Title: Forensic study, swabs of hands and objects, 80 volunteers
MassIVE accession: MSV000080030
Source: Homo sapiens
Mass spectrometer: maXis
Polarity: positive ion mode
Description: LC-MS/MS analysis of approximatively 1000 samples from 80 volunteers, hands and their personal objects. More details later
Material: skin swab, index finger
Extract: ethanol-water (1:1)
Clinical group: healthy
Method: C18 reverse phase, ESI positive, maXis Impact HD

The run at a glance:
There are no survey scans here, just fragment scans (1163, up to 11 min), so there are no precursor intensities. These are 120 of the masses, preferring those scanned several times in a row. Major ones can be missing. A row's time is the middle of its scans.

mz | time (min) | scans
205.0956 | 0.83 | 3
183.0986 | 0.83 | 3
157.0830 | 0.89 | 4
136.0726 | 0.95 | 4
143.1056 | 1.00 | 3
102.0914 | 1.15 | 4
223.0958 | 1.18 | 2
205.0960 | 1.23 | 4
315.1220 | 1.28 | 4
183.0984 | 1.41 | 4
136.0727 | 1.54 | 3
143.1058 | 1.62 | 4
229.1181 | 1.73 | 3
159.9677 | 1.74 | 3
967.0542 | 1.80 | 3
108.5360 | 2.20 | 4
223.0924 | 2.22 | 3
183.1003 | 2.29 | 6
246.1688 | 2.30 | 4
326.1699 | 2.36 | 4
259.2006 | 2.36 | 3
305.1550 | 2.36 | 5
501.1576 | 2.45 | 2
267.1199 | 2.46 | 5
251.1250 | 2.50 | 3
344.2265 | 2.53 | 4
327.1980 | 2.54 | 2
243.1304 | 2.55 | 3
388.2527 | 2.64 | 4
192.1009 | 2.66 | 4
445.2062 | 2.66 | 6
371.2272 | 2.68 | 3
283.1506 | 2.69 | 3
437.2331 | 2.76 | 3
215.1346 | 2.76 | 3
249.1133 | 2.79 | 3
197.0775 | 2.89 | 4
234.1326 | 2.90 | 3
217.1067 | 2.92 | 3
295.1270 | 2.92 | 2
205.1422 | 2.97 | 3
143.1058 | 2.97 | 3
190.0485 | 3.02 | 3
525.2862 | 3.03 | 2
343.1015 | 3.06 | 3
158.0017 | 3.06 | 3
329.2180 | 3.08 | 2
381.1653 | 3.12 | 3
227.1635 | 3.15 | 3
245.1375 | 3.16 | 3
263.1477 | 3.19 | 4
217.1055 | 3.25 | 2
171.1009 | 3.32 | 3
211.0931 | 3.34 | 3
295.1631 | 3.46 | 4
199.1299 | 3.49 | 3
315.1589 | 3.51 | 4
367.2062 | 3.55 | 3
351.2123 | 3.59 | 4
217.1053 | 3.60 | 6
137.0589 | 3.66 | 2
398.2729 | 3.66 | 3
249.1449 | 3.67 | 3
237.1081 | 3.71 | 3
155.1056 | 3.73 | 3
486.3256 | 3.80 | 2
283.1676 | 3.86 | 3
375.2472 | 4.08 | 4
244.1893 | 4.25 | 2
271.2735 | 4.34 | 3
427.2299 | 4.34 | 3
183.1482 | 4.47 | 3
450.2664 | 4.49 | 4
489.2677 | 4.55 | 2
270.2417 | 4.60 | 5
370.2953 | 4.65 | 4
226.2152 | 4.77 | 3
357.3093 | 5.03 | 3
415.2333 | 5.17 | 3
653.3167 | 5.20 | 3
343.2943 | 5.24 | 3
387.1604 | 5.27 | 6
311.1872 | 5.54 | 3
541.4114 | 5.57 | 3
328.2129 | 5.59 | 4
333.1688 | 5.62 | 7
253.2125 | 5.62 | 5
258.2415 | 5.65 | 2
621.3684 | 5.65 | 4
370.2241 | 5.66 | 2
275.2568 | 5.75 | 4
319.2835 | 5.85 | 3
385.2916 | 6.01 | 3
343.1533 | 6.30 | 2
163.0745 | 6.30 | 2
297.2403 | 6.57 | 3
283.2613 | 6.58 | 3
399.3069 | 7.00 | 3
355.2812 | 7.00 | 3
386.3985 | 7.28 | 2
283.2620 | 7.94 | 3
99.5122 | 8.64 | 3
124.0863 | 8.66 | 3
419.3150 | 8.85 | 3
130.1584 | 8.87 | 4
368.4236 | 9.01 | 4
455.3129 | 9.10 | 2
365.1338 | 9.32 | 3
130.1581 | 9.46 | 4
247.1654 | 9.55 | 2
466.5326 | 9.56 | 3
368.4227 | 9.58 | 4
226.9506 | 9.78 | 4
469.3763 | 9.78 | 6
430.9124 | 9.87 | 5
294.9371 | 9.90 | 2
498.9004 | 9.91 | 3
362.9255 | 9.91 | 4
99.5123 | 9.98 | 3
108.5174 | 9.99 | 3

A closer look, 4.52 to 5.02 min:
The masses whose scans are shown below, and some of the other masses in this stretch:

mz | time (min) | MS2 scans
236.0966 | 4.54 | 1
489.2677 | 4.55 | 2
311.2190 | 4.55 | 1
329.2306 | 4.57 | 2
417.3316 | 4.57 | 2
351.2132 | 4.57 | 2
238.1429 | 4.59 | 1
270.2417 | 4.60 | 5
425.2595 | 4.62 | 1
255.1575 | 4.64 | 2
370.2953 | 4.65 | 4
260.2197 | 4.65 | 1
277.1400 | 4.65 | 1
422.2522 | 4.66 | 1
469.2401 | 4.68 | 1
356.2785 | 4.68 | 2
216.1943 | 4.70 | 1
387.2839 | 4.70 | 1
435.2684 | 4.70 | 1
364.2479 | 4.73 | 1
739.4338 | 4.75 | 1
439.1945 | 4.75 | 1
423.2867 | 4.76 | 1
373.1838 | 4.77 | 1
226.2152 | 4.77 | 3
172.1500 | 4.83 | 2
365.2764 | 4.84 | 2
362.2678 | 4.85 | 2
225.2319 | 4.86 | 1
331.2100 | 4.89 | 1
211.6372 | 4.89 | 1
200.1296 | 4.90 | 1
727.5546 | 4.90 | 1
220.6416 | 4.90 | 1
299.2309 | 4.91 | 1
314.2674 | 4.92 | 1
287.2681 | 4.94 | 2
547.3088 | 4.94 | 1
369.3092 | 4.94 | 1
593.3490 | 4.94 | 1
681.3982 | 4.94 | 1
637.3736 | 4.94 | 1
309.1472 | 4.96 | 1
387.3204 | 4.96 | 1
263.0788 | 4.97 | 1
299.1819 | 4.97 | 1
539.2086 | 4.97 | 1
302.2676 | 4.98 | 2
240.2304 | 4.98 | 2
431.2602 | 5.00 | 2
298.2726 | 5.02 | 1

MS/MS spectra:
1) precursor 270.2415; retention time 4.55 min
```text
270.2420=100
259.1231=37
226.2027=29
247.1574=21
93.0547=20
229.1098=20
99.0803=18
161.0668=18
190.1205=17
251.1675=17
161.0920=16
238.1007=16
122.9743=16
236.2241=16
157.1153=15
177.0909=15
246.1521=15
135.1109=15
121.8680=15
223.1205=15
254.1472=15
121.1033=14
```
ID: Best ion formula, uncertain: C16H32NO2+. Some main peaks are unassigned, so the spectrum may be mixed.

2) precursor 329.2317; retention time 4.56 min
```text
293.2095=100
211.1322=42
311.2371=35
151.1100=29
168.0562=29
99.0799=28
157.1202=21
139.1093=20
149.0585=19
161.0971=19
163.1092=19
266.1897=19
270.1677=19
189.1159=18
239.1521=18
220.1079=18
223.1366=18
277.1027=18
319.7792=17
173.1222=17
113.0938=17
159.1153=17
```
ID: Best ion formula, uncertain: C18H33O5+. Some main peaks are unassigned, so the spectrum may be mixed.

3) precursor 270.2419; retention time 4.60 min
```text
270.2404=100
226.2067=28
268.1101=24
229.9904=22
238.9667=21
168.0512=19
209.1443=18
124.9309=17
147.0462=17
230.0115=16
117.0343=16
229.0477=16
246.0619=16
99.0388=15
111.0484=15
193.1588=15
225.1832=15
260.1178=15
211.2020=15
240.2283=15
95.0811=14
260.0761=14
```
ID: Best ion formula, uncertain: C16H32NO2+. Some main peaks are unassigned, so the spectrum may be mixed.

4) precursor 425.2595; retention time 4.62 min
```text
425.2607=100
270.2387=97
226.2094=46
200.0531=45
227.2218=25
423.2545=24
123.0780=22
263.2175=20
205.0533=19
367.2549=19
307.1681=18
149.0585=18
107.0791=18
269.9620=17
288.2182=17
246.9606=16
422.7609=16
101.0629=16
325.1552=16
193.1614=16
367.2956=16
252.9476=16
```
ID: Best ion formula, uncertain: C20H38N2NaO6+. Another ion of the same compound would help confirm this.

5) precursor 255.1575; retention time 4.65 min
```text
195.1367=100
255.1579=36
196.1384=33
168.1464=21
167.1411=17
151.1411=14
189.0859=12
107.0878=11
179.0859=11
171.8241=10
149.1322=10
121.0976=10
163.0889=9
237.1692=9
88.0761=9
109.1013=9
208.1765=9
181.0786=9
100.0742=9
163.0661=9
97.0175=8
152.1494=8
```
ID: Best ion formula, uncertain: C14H23O4+. This scan alone may not settle the call.

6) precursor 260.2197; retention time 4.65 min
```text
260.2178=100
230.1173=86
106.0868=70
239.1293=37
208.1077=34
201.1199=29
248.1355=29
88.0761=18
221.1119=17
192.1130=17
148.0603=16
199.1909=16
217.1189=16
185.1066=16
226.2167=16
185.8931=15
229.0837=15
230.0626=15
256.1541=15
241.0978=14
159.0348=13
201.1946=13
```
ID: No confident formula. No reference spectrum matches.

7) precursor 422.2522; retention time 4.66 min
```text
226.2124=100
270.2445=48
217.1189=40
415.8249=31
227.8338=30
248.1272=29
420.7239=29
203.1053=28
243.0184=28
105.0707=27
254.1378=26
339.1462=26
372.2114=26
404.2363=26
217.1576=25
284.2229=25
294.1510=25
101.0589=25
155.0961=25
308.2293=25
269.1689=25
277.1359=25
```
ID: Best ion formula, uncertain: C23H36NO6+. Some main peaks are unassigned, so the spectrum may be mixed.

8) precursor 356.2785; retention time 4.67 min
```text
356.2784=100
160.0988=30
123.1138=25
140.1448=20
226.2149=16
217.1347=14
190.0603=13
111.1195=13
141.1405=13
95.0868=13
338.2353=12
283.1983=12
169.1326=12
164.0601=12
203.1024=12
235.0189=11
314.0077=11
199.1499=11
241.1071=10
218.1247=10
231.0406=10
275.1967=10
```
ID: Best ion formula, uncertain: C20H38NO4+. Some main peaks are unassigned, so the spectrum may be mixed.

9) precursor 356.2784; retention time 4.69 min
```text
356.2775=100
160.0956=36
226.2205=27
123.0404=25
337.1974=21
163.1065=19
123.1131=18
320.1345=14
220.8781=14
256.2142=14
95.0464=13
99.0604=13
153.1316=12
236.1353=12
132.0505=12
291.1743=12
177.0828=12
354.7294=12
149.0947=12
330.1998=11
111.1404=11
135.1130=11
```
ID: Best ion formula, uncertain: C20H38NO4+. Some main peaks are unassigned, so the spectrum may be mixed.

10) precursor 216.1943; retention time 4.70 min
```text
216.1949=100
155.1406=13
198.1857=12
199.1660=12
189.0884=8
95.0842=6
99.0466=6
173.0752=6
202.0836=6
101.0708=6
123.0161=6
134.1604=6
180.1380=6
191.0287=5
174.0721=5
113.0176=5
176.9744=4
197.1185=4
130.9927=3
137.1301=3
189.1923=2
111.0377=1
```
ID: The ion is C12H26NO2+. This scan alone may not settle the call.

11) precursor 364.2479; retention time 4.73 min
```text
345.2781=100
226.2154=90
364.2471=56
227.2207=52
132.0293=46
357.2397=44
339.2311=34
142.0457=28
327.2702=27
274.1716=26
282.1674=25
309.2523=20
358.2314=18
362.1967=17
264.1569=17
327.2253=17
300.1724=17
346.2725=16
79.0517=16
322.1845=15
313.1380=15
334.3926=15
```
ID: Best ion formula, uncertain: C21H34NO4+. Some main peaks are unassigned, so the spectrum may be mixed.

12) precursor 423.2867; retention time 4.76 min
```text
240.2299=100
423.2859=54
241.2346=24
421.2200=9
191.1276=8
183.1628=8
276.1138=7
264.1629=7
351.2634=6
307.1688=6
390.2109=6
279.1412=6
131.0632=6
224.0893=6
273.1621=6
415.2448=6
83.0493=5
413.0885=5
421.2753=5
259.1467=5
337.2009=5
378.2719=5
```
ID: Likely CCCCCCCCCCCC(=O)NCCC[N+](C)(C)CC(O)CS(=O)(=O)[O-] or a close isomer (C20H42N2O5S, [M+H]+).
Assigned peaks: 83.0493: C5H7O+ | 131.0632: C5H11N2S+ | 191.1276: C9H19O4+ | 240.2299: C15H30NO+ | 264.1629: C12H26NO3S+ | 307.1688: C13H27N2O4S+ | 337.2009: C16H33O5S+ | 351.2634: C20H35N2O3+ | 423.2859: precursor

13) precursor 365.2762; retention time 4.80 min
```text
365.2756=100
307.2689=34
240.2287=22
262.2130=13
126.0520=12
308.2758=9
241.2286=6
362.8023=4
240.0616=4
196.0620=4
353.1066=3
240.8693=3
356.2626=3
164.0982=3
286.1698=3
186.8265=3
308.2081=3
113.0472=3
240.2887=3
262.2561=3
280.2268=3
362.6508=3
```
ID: Tentatively Lauramidopropyl betaine, CCCCCCCCCCCC(=O)NCCC[N+](C)(C)CC(=O)[O-] or a related isomer (C19H38N2O3, [M+Na]+). This scan alone may not settle the call.
Assigned peaks: 126.0520: C4H9NNaO2+ | 262.2130: C15H29NNaO+ | 280.2268: C17H30NO2+ | 307.2689: C17H36N2NaO+ | 365.2756: precursor

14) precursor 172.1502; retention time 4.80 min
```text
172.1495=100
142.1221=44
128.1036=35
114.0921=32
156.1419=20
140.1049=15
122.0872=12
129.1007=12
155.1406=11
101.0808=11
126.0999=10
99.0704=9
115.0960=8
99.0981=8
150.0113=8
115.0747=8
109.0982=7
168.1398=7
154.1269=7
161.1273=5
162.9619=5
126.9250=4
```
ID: No confident formula. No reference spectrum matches.

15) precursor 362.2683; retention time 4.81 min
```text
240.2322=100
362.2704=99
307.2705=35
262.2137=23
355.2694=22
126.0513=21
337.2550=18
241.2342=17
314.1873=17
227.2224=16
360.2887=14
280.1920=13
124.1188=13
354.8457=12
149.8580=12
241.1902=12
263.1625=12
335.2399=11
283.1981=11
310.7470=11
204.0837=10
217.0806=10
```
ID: The ion is C22H36NO3+. Some main peaks are unassigned, so the spectrum may be mixed.

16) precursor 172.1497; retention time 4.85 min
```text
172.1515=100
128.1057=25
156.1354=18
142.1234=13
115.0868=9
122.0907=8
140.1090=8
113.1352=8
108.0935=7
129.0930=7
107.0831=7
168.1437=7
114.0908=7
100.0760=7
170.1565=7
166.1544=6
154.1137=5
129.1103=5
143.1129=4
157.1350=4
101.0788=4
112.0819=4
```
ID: No confident formula. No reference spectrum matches.

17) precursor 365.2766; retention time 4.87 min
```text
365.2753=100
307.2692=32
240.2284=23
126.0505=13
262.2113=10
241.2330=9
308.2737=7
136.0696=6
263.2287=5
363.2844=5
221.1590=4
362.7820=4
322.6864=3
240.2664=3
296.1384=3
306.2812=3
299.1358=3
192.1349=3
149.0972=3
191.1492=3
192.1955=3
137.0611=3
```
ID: Tentatively Lauramidopropyl betaine, CCCCCCCCCCCC(=O)NCCC[N+](C)(C)CC(=O)[O-] or a related isomer (C19H38N2O3, [M+Na]+).

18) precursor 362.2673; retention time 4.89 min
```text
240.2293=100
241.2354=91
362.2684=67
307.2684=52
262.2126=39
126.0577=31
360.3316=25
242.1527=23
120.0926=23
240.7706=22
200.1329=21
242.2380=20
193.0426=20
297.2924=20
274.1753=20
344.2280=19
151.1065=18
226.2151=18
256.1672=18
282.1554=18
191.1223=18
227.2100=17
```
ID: Best ion formula, uncertain: C22H36NO3+. Some main peaks are unassigned, so the spectrum may be mixed.

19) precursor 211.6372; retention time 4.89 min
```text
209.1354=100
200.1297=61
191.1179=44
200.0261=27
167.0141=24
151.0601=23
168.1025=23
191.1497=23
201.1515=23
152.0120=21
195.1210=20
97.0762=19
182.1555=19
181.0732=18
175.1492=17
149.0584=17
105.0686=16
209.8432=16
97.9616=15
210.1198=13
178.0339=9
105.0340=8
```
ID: No confident formula. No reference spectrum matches.

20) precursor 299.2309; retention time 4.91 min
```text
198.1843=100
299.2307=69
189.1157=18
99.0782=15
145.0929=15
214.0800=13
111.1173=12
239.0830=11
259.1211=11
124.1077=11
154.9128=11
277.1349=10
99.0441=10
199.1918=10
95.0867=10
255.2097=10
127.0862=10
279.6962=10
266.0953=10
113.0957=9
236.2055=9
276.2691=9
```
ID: Ranked ion formulas (unconfirmed): C16H31N2O3+ 0.09. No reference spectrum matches.

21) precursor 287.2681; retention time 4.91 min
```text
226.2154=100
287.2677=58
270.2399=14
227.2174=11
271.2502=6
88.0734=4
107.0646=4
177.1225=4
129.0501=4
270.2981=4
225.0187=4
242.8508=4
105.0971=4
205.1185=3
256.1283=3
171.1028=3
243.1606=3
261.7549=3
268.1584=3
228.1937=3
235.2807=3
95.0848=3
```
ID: C16H35N2O2+; most likely C16H34N2O2 as [M+H]+. No structure assigned. This scan alone may not settle the call.
Chance of each structure for C16H34N2O2 [M+H]+: N-[2-(2-hydroxyethylamino)ethyl]dodecanamide, CCCCCCCCCCCC(=O)NCCNCCO (11%) | N-[2-(2-aminoethoxy)ethyl]dodecanamide, CCCCCCCCCCCC(=O)NCCOCCN (5%) | CCCCN(CCO)C(=O)CCC(CCN)C(C)(C)C (4%) | something else (80%)
Assigned peaks: 226.2154: C14H28NO+ | 287.2677: precursor

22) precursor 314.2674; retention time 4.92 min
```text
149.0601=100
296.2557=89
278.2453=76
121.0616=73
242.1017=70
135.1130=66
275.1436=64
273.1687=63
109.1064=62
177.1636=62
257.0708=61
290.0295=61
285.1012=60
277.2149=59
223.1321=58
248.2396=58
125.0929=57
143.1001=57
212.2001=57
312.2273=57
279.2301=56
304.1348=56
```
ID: The ion is C18H36NO3+. Some main peaks are unassigned, so the spectrum may be mixed.

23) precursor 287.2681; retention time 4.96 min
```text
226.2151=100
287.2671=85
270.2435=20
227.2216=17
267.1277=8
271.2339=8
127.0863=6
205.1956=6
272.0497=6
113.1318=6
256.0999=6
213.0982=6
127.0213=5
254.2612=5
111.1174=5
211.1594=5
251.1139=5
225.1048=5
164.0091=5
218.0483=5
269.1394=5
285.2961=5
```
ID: C16H35N2O2+; most likely C16H34N2O2 as [M+H]+. No structure assigned.
Chance of each structure for C16H34N2O2 [M+H]+: N-[2-(2-hydroxyethylamino)ethyl]dodecanamide, CCCCCCCCCCCC(=O)NCCNCCO (13%) | N-[2-(2-aminoethoxy)ethyl]dodecanamide, CCCCCCCCCCCC(=O)NCCOCCN (6%) | CCCCN(CCO)C(=O)CCC(CCN)C(C)(C)C (5%) | something else (76%)
Assigned peaks: 111.1174: C8H15+ | 113.1318: C8H17+ | 127.0863: C6H11N2O+ | 205.1956: C15H25+ | 226.2151: C14H28NO+ | 270.2435: C16H32NO2+ | 287.2671: precursor

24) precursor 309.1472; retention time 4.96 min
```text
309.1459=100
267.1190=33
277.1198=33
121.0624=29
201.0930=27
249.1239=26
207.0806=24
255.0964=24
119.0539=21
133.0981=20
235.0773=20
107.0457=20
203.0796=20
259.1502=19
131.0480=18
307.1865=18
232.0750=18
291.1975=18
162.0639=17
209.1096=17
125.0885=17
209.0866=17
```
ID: Best ion formula, uncertain: C20H21O3+. This scan alone may not settle the call. Some main peaks are unassigned, so the spectrum may be mixed.

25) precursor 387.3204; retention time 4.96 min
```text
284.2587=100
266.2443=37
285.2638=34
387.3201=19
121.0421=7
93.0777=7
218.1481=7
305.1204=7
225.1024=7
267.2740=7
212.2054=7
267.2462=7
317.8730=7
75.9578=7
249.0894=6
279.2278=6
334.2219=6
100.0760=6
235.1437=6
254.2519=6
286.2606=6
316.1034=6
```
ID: Best ion formula, uncertain: C21H43N2O4+.
Assigned peaks: 100.0760: C5H10NO+ | 279.2278: C13H31N2O4+ | 284.2587: C17H34NO2+ | 387.3201: precursor

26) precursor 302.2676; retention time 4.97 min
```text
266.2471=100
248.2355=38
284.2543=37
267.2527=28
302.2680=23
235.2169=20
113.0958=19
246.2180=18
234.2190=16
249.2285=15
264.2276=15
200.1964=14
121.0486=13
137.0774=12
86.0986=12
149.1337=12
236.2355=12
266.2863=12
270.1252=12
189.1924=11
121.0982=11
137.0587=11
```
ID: Best ion formula, uncertain: C17H36NO3+.

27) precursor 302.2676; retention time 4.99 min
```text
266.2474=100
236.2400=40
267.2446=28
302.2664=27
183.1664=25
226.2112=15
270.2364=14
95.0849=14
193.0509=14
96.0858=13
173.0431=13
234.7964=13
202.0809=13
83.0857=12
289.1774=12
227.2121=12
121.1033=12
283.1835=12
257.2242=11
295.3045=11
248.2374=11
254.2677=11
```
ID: Best ion formula, uncertain: C17H36NO3+. Some main peaks are unassigned, so the spectrum may be mixed.

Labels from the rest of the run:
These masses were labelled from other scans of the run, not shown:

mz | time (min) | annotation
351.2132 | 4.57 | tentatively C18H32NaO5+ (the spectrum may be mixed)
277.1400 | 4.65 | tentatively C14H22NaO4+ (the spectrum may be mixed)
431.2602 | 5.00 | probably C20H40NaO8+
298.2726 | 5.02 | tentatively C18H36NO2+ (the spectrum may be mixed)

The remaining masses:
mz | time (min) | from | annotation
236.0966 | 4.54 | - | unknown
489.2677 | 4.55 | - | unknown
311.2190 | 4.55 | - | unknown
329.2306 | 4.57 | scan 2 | tentatively C18H33O5+ (the spectrum may be mixed)
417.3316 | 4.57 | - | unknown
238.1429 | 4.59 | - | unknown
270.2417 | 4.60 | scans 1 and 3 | tentatively C16H32NO2+ (the spectrum may be mixed)
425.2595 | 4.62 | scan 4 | tentatively C20H38N2NaO6+
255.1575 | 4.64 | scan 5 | tentatively C14H23O4+
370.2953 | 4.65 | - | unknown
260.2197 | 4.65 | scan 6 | unknown
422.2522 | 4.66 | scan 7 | tentatively C23H36NO6+ (the spectrum may be mixed)
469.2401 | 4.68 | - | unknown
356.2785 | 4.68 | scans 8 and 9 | tentatively C20H38NO4+ (the spectrum may be mixed)
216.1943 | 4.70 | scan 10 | probably C12H26NO2+
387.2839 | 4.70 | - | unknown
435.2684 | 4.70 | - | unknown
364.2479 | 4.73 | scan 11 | tentatively C21H34NO4+ (the spectrum may be mixed)
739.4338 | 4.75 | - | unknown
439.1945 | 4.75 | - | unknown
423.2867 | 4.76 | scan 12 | likely CCCCCCCCCCCC(=O)NCCC[N+](C)(C)CC(O)CS(=O)(=O)[O-] or an isomer, C20H42N2O5S [M+H]+, usually a lab contaminant
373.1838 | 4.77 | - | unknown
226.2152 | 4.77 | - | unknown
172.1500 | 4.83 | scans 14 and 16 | unknown
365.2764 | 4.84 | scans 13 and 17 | tentatively Lauramidopropyl betaine or an isomer, C19H38N2O3 [M+Na]+, usually a lab contaminant
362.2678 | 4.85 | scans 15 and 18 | probably C22H36NO3+ (the spectrum may be mixed)
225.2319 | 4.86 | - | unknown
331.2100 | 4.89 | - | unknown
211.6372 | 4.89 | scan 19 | unknown
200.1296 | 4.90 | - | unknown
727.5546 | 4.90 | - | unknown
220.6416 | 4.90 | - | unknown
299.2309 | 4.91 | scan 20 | unknown
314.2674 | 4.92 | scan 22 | probably C18H36NO3+ (the spectrum may be mixed)
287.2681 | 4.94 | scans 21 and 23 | probably C16H34N2O2 [M+H]+
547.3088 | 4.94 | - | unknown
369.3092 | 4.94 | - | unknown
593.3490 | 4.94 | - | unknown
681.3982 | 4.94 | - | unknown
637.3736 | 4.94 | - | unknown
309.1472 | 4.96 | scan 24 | tentatively C20H21O3+ (the spectrum may be mixed)
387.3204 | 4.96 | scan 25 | tentatively C21H43N2O4+
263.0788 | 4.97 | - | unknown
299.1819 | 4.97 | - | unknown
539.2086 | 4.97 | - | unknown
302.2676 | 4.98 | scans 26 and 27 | tentatively C17H36NO3+
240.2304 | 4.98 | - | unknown